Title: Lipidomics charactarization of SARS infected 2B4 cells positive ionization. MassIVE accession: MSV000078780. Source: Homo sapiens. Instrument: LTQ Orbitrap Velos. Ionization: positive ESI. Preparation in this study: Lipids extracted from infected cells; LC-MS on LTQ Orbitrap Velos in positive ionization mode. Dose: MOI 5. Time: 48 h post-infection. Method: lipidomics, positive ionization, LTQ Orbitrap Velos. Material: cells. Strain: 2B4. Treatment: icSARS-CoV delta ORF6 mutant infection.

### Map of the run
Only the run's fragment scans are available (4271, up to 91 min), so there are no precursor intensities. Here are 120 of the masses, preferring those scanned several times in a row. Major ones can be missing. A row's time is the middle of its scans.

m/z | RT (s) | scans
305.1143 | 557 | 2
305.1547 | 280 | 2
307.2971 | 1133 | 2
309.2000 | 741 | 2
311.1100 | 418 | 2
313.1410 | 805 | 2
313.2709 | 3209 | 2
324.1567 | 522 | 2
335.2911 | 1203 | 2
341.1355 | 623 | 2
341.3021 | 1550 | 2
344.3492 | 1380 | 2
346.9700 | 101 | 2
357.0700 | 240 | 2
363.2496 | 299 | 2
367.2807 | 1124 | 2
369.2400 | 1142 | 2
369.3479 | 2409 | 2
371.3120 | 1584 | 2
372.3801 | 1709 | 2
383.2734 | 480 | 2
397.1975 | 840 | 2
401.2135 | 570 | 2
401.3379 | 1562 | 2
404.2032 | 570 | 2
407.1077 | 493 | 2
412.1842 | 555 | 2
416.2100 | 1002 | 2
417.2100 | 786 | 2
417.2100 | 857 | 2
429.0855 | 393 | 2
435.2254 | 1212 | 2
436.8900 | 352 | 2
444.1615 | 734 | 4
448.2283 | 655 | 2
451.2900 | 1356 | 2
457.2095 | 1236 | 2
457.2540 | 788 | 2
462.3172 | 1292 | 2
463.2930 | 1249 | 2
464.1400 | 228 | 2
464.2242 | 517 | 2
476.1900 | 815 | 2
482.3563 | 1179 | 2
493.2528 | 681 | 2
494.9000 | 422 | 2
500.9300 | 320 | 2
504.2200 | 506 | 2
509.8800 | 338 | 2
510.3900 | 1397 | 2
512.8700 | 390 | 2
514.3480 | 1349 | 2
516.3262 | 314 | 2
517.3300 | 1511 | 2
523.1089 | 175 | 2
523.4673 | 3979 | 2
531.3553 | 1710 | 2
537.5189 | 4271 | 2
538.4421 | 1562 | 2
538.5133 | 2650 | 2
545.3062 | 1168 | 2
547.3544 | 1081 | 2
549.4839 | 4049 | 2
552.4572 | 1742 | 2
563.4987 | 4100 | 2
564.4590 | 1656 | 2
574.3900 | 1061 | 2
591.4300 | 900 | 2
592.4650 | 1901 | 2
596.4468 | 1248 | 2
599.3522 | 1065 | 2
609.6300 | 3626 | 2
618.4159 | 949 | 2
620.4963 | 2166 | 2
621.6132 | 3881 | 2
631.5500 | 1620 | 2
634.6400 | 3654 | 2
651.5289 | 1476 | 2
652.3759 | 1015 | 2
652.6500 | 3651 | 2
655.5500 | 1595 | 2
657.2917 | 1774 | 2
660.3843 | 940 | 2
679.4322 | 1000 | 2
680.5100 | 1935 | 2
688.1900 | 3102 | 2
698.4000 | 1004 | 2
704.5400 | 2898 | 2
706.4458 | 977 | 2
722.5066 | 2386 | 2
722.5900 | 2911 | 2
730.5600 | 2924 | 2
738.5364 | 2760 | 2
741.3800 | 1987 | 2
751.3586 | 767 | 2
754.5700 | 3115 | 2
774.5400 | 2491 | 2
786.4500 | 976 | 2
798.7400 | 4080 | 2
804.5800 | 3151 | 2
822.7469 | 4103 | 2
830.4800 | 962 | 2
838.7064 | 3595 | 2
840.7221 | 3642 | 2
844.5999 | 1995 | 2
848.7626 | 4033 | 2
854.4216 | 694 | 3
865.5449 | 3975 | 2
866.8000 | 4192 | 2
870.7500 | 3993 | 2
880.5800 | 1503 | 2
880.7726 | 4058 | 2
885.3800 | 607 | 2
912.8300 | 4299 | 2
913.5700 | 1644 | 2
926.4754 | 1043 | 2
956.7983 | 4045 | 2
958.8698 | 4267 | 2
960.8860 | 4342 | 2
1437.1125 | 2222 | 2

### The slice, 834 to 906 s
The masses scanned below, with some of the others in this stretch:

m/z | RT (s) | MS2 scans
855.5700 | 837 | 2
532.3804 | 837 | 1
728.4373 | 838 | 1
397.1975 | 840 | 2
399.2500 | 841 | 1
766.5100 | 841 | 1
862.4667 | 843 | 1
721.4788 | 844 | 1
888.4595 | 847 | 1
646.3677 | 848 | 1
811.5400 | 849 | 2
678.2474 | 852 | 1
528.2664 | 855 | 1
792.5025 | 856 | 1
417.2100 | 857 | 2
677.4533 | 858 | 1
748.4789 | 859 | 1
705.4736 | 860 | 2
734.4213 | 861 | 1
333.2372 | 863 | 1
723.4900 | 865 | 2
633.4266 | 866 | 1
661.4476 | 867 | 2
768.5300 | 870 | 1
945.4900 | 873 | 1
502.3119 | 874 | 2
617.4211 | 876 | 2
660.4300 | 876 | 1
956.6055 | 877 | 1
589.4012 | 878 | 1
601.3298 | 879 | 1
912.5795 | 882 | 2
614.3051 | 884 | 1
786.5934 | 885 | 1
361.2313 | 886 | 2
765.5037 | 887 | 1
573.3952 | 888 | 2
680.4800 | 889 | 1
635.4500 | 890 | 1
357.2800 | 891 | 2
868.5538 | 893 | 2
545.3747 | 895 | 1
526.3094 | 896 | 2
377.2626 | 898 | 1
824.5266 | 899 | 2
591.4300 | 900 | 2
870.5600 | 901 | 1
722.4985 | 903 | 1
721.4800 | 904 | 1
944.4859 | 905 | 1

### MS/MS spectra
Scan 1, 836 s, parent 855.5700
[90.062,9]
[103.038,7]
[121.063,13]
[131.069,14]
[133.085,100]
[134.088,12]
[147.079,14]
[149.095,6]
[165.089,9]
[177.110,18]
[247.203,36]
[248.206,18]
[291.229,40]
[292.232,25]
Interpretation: Small ions: 149.095 C10H13O+, 133.085 C6H13O3+, 131.069 C6H11O3+, 121.063 C8H9O+, 103.038 C4H7O3+. Often a marker: 133.085 (polyethylene glycol unit); isomers are possible.

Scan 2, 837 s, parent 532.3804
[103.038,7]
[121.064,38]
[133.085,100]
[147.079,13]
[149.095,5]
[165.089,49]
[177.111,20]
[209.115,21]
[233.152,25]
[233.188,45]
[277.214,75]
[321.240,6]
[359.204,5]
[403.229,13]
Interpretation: [M+NH4]+ of C28H50O8, probably CC(C)(C)CC(C)(C)c1ccc(OCCOCCOCCOCCOCCOCCOCCO)cc1. Class: Benzene and substituted derivatives.
Assigned peaks: 103.038 C4H7O3+ | 121.064 C8H9O+ | 147.079 C10H11O+ | 149.095 C10H13O+ | 165.089 C10H13O2+ | 209.115 C12H17O3+ | 233.152 C15H21O2+ | 233.188 C16H25O+ (*CCOc1ccc(C(C)(C)CC(C)(C)C)cc1) | 277.214 C18H29O2+ (*CCOCCOc1ccc(C(C)(C)CC(C)(C)C)cc1) | 359.204 C18H31O7+ | 403.229 C20H35O8+ (*c1ccc(OCCOCCOCCOCCOCCOCCOCCO)cc1)
Structure candidates for C28H50O8 [M+NH4]+, most likely first: CC(C)(C)CC(C)(C)c1ccc(OCCOCCOCCOCCOCCOCCOCCO)cc1 (0.73) | something else (0.27)

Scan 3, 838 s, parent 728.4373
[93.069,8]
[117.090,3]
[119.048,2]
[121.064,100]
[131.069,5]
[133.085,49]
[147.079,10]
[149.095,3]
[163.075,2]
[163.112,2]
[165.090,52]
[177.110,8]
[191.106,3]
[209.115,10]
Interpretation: Tentatively OCCOCCOCCOCCOCCOCCOCCOCCOCCOCCOCCOCCOCCOCCOc1ccccc1 (C34H62O15, [M+NH4]+).
Assigned peaks: 93.069 C7H9+ | 121.064 C8H9O+ | 131.069 C6H11O3+ | 133.085 C6H13O3+ | 147.079 C10H11O+ | 165.090 C10H13O2+ | 177.110 C8H17O4+ | 209.115 C12H17O3+
Structure candidates for C34H62O15 [M+NH4]+, most likely first: OCCOCCOCCOCCOCCOCCOCCOCCOCCOCCOCCOCCOCCOCCOc1ccccc1 (0.60) | something else (0.40)

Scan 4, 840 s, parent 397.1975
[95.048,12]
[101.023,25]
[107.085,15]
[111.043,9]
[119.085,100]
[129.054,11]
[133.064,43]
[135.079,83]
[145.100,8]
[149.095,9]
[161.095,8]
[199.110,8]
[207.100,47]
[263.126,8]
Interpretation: Ion formula probably C24H29O5+.
Assigned peaks: 95.048 C6H7O+ | 101.023 C4H5O3+ | 107.085 C8H11+ | 111.043 C6H7O2+ | 119.085 C9H11+ | 129.054 C6H9O3+ | 133.064 C9H9O+ | 135.079 C9H11O+ | 145.100 C11H13+ | 149.095 C10H13O+ | 161.095 C11H13O+ | 199.110 C14H15O+ | 207.100 C12H15O3+ | 263.126 C15H19O4+

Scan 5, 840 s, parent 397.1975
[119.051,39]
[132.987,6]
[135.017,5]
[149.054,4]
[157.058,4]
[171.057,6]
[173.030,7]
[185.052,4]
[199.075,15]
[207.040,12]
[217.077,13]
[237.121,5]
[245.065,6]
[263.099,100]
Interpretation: The ion is C24H29O5+. This scan alone may not settle the call. Much of the strong signal is not assigned to this ion.

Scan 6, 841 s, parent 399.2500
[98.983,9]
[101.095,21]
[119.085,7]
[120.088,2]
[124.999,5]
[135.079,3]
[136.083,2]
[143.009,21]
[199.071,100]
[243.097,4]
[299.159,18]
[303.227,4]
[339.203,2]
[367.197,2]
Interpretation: Small ions: 119.085 C9H11+, 101.095 C6H13O+.

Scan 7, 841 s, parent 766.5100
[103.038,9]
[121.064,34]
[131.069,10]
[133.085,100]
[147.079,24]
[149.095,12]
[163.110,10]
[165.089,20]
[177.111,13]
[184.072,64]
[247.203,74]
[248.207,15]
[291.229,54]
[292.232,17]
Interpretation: Small ions: 163.110 C11H15O+, 149.095 C10H13O+, 133.085 C6H13O3+, 131.069 C6H11O3+, 121.064 C8H9O+, 103.038 C4H7O3+. Often a marker: 133.085 (polyethylene glycol unit); isomers are possible.

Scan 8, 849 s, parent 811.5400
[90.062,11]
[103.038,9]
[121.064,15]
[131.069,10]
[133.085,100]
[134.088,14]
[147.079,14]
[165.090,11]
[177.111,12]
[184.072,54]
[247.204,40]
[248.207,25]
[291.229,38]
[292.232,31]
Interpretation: Small ions: 133.085 C6H13O3+, 131.069 C6H11O3+, 121.064 C8H9O+, 103.038 C4H7O3+. Often a marker: 133.085 (polyethylene glycol unit); isomers are possible.

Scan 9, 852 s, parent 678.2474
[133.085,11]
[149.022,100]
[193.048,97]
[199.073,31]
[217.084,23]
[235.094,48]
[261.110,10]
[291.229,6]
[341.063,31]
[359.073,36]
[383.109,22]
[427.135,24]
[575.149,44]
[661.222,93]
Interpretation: Likely formula C36H36O12 ([M+NH4]+, ion C36H40NO12+).
Assigned peaks: 133.085 C6H13O3+ | 149.022 C8H5O3+ | 193.048 C10H9O4+ | 199.073 C13H11O2+ | 217.084 C13H13O3+ | 235.094 C13H15O4+ | 261.110 C15H17O4+ | 291.229 C19H31O2+ | 341.063 C18H13O7+ | 359.073 C18H15O8+ | 383.109 C21H19O7+ | 427.135 C23H23O8+ | 575.149 C31H27O11+ | 661.222 C36H37O12+ (NH3 lost)
Structure candidates for C36H36O12 [M+NH4]+, most likely first: CC1(C)COC(=O)c2ccc(cc2)C(=O)OCCOC(=O)c2ccc(cc2)C(=O)OCC(C)(C)COC(=O)c2ccc(cc2)C(=O)OC1 (in silico) (0.06) | CC1(C)COC(=O)c2cccc(c2)C(=O)OCCOC(=O)c2cccc(c2)C(=O)OCC(C)(C)COC(=O)c2cccc(c2)C(=O)OC1 (in silico) (0.05) | something else (0.89)

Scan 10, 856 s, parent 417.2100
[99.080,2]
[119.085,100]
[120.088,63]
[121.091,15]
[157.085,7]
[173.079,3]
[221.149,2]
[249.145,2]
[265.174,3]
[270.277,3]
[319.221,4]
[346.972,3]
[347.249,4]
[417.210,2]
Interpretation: Small ions: 157.085 C8H13O3+, 119.085 C9H11+. Tentative formulas, best first: C21H29N4O5+, score 0.30.

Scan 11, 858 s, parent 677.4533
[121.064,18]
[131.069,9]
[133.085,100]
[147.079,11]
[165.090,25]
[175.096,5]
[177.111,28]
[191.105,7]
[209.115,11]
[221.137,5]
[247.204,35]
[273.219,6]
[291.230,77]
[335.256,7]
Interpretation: Small ions: 165.090 C10H13O2+, 133.085 C6H13O3+, 131.069 C6H11O3+, 121.064 C8H9O+. Often a marker: 133.085 (polyethylene glycol unit); isomers are possible. Tentative formulas, best first: C34H65N2O11+, score 0.26.

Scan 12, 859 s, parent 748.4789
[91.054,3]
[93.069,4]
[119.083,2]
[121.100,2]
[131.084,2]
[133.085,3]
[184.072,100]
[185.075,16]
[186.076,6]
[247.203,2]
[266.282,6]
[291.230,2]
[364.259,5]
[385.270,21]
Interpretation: No confident match or formula.

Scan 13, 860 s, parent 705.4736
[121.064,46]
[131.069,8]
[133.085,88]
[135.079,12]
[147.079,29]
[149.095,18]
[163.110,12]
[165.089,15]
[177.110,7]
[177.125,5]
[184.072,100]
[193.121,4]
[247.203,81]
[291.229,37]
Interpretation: Small ions: 163.110 C11H15O+, 149.095 C10H13O+, 135.079 C9H11O+, 133.085 C6H13O3+, 131.069 C6H11O3+, 121.064 C8H9O+. Often a marker: 133.085 (polyethylene glycol unit); isomers are possible.

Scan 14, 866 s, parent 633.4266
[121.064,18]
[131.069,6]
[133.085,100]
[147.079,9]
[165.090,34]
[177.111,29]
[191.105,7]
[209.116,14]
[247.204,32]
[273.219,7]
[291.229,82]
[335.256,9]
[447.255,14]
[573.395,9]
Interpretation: Ion formula probably C32H61N2O10+.
Assigned peaks: 121.064 C8H9O+ | 131.069 C6H11O3+ | 133.085 C6H13O3+ | 147.079 C10H11O+ | 165.090 C10H13O2+ | 177.111 C8H17O4+ | 191.105 C12H15O2+ | 209.116 C12H17O3+ | 247.204 C17H27O+ | 273.219 C19H29O+ | 291.229 C19H31O2+ | 335.256 C21H35O3+ | 447.255 C22H39O9+ | 573.395 C31H57O9+ (CH4N2O lost)
Structure candidates for C32H57NO10 [M+NH4]+, most likely first: CCCCCCCCCc1ccc(OCCOCCOCCOCCOCCOCCOCCOCCOC(N)=O)cc1 (in silico) (0.18) | something else (0.82)

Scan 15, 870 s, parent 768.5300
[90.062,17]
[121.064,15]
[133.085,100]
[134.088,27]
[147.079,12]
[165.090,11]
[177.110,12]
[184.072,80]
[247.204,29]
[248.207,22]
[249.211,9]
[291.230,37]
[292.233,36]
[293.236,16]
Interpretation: Small ions: 133.085 C6H13O3+, 121.064 C8H9O+. Often a marker: 133.085 (polyethylene glycol unit); isomers are possible.

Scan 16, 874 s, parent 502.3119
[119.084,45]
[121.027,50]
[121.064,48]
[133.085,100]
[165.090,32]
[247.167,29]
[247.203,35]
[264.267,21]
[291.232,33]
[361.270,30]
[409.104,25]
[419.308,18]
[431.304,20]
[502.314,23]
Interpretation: Ion formula probably C29H44NO6+.
Assigned peaks: 119.084 C9H11+ | 121.027 C7H5O2+ | 121.064 C8H9O+ | 165.090 C10H13O2+ | 247.167 C16H23O2+ | 247.203 C17H27O+ | 264.267 C18H34N+ | 361.270 C23H37O3+ | 502.314 C29H44NO6+ precursor

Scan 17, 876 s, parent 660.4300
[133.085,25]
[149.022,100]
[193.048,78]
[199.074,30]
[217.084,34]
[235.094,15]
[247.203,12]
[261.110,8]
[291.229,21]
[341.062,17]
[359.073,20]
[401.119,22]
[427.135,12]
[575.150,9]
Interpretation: Small ions: 133.085 C6H13O3+. Often a marker: 133.085 (polyethylene glycol unit); isomers are possible.

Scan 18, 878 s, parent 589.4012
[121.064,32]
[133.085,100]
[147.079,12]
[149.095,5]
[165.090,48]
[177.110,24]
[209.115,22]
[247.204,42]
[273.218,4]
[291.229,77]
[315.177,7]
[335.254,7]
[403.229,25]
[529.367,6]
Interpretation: Likely formula C30H53NO9 ([M+NH4]+, ion C30H57N2O9+).
Assigned peaks: 121.064 C8H9O+ | 133.085 C6H13O3+ | 147.079 C10H11O+ | 149.095 C10H13O+ | 165.090 C10H13O2+ | 177.110 C8H17O4+ | 209.115 C12H17O3+ | 247.204 C17H27O+ | 291.229 C19H31O2+ | 315.177 C16H27O6+ | 335.254 C21H35O3+ | 403.229 C20H35O8+
Structure candidates for C30H53NO9 [M+NH4]+, most likely first: CCCCCCCCCc1ccc(OCCOCCOCCOCCOCCOCCOCCOC(N)=O)cc1 (in silico) (0.11) | something else (0.89)

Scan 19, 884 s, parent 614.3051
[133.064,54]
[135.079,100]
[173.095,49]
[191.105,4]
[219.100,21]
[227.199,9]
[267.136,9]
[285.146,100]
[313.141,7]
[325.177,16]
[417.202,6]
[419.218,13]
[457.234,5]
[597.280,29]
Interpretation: [M+NH4]+ of C37H40O7; a weak lead is CC(C)(c1ccc(OCC(O)COc2ccc(Cc3ccc(OCC4CO4)cc3)cc2)cc1)c1ccc(OCC2CO2)cc1 or something close to it.
Assigned peaks: 133.064 C9H9O+ | 135.079 C9H11O+ | 173.095 C12H13O+ | 191.105 C12H15O2+ | 219.100 C13H15O3+ | 227.199 C14H27O2+ | 267.136 C18H19O2+ | 285.146 C18H21O3+ | 313.141 C19H21O4+ | 325.177 C21H25O3+ | 417.202 C27H29O4+ | 419.218 C27H31O4+ | 457.234 C30H33O4+ | 597.280 C37H41O7+ (NH3 lost)

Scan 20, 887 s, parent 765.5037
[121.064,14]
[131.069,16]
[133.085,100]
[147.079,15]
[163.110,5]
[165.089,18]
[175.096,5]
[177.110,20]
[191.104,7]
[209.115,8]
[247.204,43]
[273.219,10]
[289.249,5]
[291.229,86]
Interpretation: Ion formula probably C38H73N2O13+.
Assigned peaks: 121.064 C8H9O+ | 131.069 C6H11O3+ | 133.085 C6H13O3+ | 147.079 C10H11O+ | 163.110 C11H15O+ | 165.089 C10H13O2+ | 175.096 C8H15O4+ | 177.110 C8H17O4+ | 191.104 C12H15O2+ | 209.115 C12H17O3+ | 247.204 C17H27O+ | 273.219 C19H29O+ | 291.229 C19H31O2+

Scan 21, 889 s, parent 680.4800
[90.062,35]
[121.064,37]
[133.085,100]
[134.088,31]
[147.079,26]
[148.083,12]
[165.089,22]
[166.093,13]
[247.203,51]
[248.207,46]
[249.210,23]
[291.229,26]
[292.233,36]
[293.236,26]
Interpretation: Small ions: 133.085 C6H13O3+, 121.064 C8H9O+. Often a marker: 133.085 (polyethylene glycol unit); isomers are possible.

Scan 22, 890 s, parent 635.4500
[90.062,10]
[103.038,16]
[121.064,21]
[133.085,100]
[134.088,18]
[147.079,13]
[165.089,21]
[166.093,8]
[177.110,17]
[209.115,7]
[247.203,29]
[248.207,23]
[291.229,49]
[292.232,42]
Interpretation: Small ions: 133.085 C6H13O3+, 121.064 C8H9O+, 103.038 C4H7O3+. Often a marker: 133.085 (polyethylene glycol unit); isomers are possible.

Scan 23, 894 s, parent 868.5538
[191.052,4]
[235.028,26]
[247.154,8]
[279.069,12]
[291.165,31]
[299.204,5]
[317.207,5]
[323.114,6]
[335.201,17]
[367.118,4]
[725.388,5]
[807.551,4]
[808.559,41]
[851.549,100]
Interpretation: The ion is C43H82NO16+. This scan alone may not settle the call.

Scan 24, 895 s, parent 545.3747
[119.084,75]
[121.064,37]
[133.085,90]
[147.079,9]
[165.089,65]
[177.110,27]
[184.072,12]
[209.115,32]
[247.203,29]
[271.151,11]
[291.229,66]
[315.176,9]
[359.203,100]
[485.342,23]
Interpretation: Likely formula C28H49NO8 ([M+NH4]+, ion C28H53N2O8+).
Assigned peaks: 119.084 C9H11+ | 121.064 C8H9O+ | 147.079 C10H11O+ | 165.089 C10H13O2+ | 209.115 C12H17O3+ | 247.203 C17H27O+ | 271.151 C14H23O5+ | 291.229 C19H31O2+ | 359.203 C18H31O7+ | 485.342 C27H49O7+ (CH4N2O lost)
Structure candidates for C28H49NO8 [M+NH4]+, most likely first: CCCCCCCCCc1ccc(OCCOCCOCCOCCOCCOCCOC(N)=O)cc1 (in silico) (0.16) | something else (0.84)

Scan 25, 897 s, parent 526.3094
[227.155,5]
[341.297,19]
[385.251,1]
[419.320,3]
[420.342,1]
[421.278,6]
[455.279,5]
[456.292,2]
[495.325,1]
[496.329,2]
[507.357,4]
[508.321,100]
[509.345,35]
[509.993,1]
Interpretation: The ion is C24H49NO9P+. This scan alone may not settle the call. Much of the strong signal is not assigned to this ion.

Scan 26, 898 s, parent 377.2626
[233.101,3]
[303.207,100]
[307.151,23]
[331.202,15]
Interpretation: Ion formula probably C21H38NaO4+. This scan alone may not settle the call.

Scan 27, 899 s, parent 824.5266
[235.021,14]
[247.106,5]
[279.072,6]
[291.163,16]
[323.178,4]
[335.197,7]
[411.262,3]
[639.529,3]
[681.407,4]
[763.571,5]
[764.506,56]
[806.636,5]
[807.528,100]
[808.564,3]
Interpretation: The ion is C41H78NO15+. This scan alone may not settle the call.
Assigned peaks: 235.021 C11H7O6+ | 335.197 C23H27O2+ | 807.528 C41H77NO14+•

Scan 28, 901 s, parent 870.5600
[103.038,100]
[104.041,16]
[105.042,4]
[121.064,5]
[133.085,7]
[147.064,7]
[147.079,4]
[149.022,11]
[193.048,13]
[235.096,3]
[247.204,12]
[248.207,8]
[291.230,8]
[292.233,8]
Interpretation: Ion formula probably C43H82NO16+. What was isolated is the M+2 isotope of that ion.

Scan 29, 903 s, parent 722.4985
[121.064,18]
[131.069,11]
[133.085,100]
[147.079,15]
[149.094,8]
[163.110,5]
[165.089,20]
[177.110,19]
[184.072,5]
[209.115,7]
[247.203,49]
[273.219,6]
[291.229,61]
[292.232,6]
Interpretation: [M+NH4]+ of C37H68O12; a weak lead is CCCCCCCCCc1ccc(OCCOCCOCCOCCOCCOCCOCCOCCOCCOCCOCCO)cc1 or something close to it. Class: Phenol ethers.
Assigned peaks: 121.064 C8H9O+ | 131.069 C6H11O3+ | 133.085 C6H13O3+ | 147.079 C10H11O+ | 149.094 C10H13O+ | 163.110 C11H15O+ | 165.089 C10H13O2+ | 177.110 C8H17O4+ | 209.115 C12H17O3+ | 247.203 C17H27O+ | 273.219 C19H29O+ | 291.229 C19H31O2+
Structure candidates for C37H68O12 [M+NH4]+, most likely first: CCCCCCCCCc1ccc(OCCOCCOCCOCCOCCOCCOCCOCCOCCOCCOCCO)cc1 (0.39) | CCCCCCC(C)(C)c1ccc(OCCOCCOCCOCCOCCOCCOCCOCCOCCOCCOCCO)cc1 (0.05) | CCC(C)CCC(CC)c1ccc(OCCOCCOCCOCCOCCOCCOCCOCCOCCOCCOCCO)cc1 (0.05) | CCCCCC(C)(CC)c1ccc(OCCOCCOCCOCCOCCOCCOCCOCCOCCOCCOCCO)cc1 (0.04) | something else (0.47)

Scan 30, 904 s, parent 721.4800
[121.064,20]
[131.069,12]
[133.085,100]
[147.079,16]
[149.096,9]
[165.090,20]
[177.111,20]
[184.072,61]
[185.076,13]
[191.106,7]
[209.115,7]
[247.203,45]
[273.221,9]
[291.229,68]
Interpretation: Small ions: 133.085 C6H13O3+, 131.069 C6H11O3+, 121.064 C8H9O+. Often a marker: 133.085 (polyethylene glycol unit); isomers are possible.

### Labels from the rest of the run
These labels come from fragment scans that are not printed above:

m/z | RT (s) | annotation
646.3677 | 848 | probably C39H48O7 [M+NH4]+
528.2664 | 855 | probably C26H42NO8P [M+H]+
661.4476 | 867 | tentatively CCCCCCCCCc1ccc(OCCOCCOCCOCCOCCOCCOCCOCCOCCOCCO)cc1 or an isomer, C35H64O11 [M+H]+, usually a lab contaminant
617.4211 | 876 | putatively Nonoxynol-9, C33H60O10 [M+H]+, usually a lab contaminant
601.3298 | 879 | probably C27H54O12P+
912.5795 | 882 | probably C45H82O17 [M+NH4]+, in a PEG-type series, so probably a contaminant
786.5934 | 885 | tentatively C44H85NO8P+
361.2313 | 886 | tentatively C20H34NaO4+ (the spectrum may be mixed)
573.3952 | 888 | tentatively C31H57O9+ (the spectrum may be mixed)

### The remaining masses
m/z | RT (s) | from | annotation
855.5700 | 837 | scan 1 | unassigned
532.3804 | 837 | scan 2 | likely CC(C)(C)CC(C)(C)c1ccc(OCCOCCOCCOCCOCCOCCOCCO)cc1, C28H50O8 [M+NH4]+, usually a lab contaminant
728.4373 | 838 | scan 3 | tentatively OCCOCCOCCOCCOCCOCCOCCOCCOCCOCCOCCOCCOCCOCCOc1ccccc1, C34H62O15 [M+NH4]+, usually a lab contaminant
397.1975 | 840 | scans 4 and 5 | tentatively C24H29O5+
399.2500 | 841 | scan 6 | unassigned
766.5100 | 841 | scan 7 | unassigned
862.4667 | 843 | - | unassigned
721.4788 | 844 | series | probably an ethoxylated polymer, one of a series 44.026 Da apart in neutral mass
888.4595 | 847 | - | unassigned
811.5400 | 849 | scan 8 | unassigned
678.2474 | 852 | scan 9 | probably C36H36O12 [M+NH4]+
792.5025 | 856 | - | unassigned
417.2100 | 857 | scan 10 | unassigned
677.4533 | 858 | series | probably an ethoxylated polymer, one of a series 44.026 Da apart in neutral mass
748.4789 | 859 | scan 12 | unassigned
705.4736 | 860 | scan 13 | unassigned
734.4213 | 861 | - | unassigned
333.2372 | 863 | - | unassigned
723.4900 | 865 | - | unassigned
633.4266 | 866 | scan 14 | tentatively C32H61N2O10+
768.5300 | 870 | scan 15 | unassigned
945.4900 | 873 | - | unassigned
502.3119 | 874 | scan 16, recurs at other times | tentatively C29H44NO6+ (perhaps background, or a peak's tail)
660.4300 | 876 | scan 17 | unassigned
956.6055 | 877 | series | probably an ethoxylated polymer, one of a series 44.026 Da apart in neutral mass
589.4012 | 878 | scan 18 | probably C30H53NO9 [M+NH4]+
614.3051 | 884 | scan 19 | tentatively CC(C)(c1ccc(OCC(O)COc2ccc(Cc3ccc(OCC4CO4)cc3)cc2)cc1)c1ccc(OCC2CO2)cc1 or an isomer, C37H40O7 [M+NH4]+
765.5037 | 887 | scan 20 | tentatively C38H73N2O13+
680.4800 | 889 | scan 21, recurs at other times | unassigned (perhaps background, or a peak's tail)
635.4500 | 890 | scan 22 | unassigned
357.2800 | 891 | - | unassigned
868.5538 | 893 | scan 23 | probably C43H82NO16+, in a PEG-type series, so probably a contaminant
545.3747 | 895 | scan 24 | probably C28H49NO8 [M+NH4]+
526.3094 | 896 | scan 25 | probably C24H49NO9P+ (the spectrum may be mixed)
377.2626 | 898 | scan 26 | tentatively C21H38NaO4+
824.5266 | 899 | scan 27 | probably C41H78NO15+, in a PEG-type series, so probably a contaminant
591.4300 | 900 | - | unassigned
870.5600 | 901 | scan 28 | perhaps an isotope peak of C43H82NO16+
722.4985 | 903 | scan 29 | tentatively CCCCCCCCCc1ccc(OCCOCCOCCOCCOCCOCCOCCOCCOCCOCCOCCO)cc1 or an isomer, C37H68O12 [M+NH4]+, usually a lab contaminant
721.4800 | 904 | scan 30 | unassigned
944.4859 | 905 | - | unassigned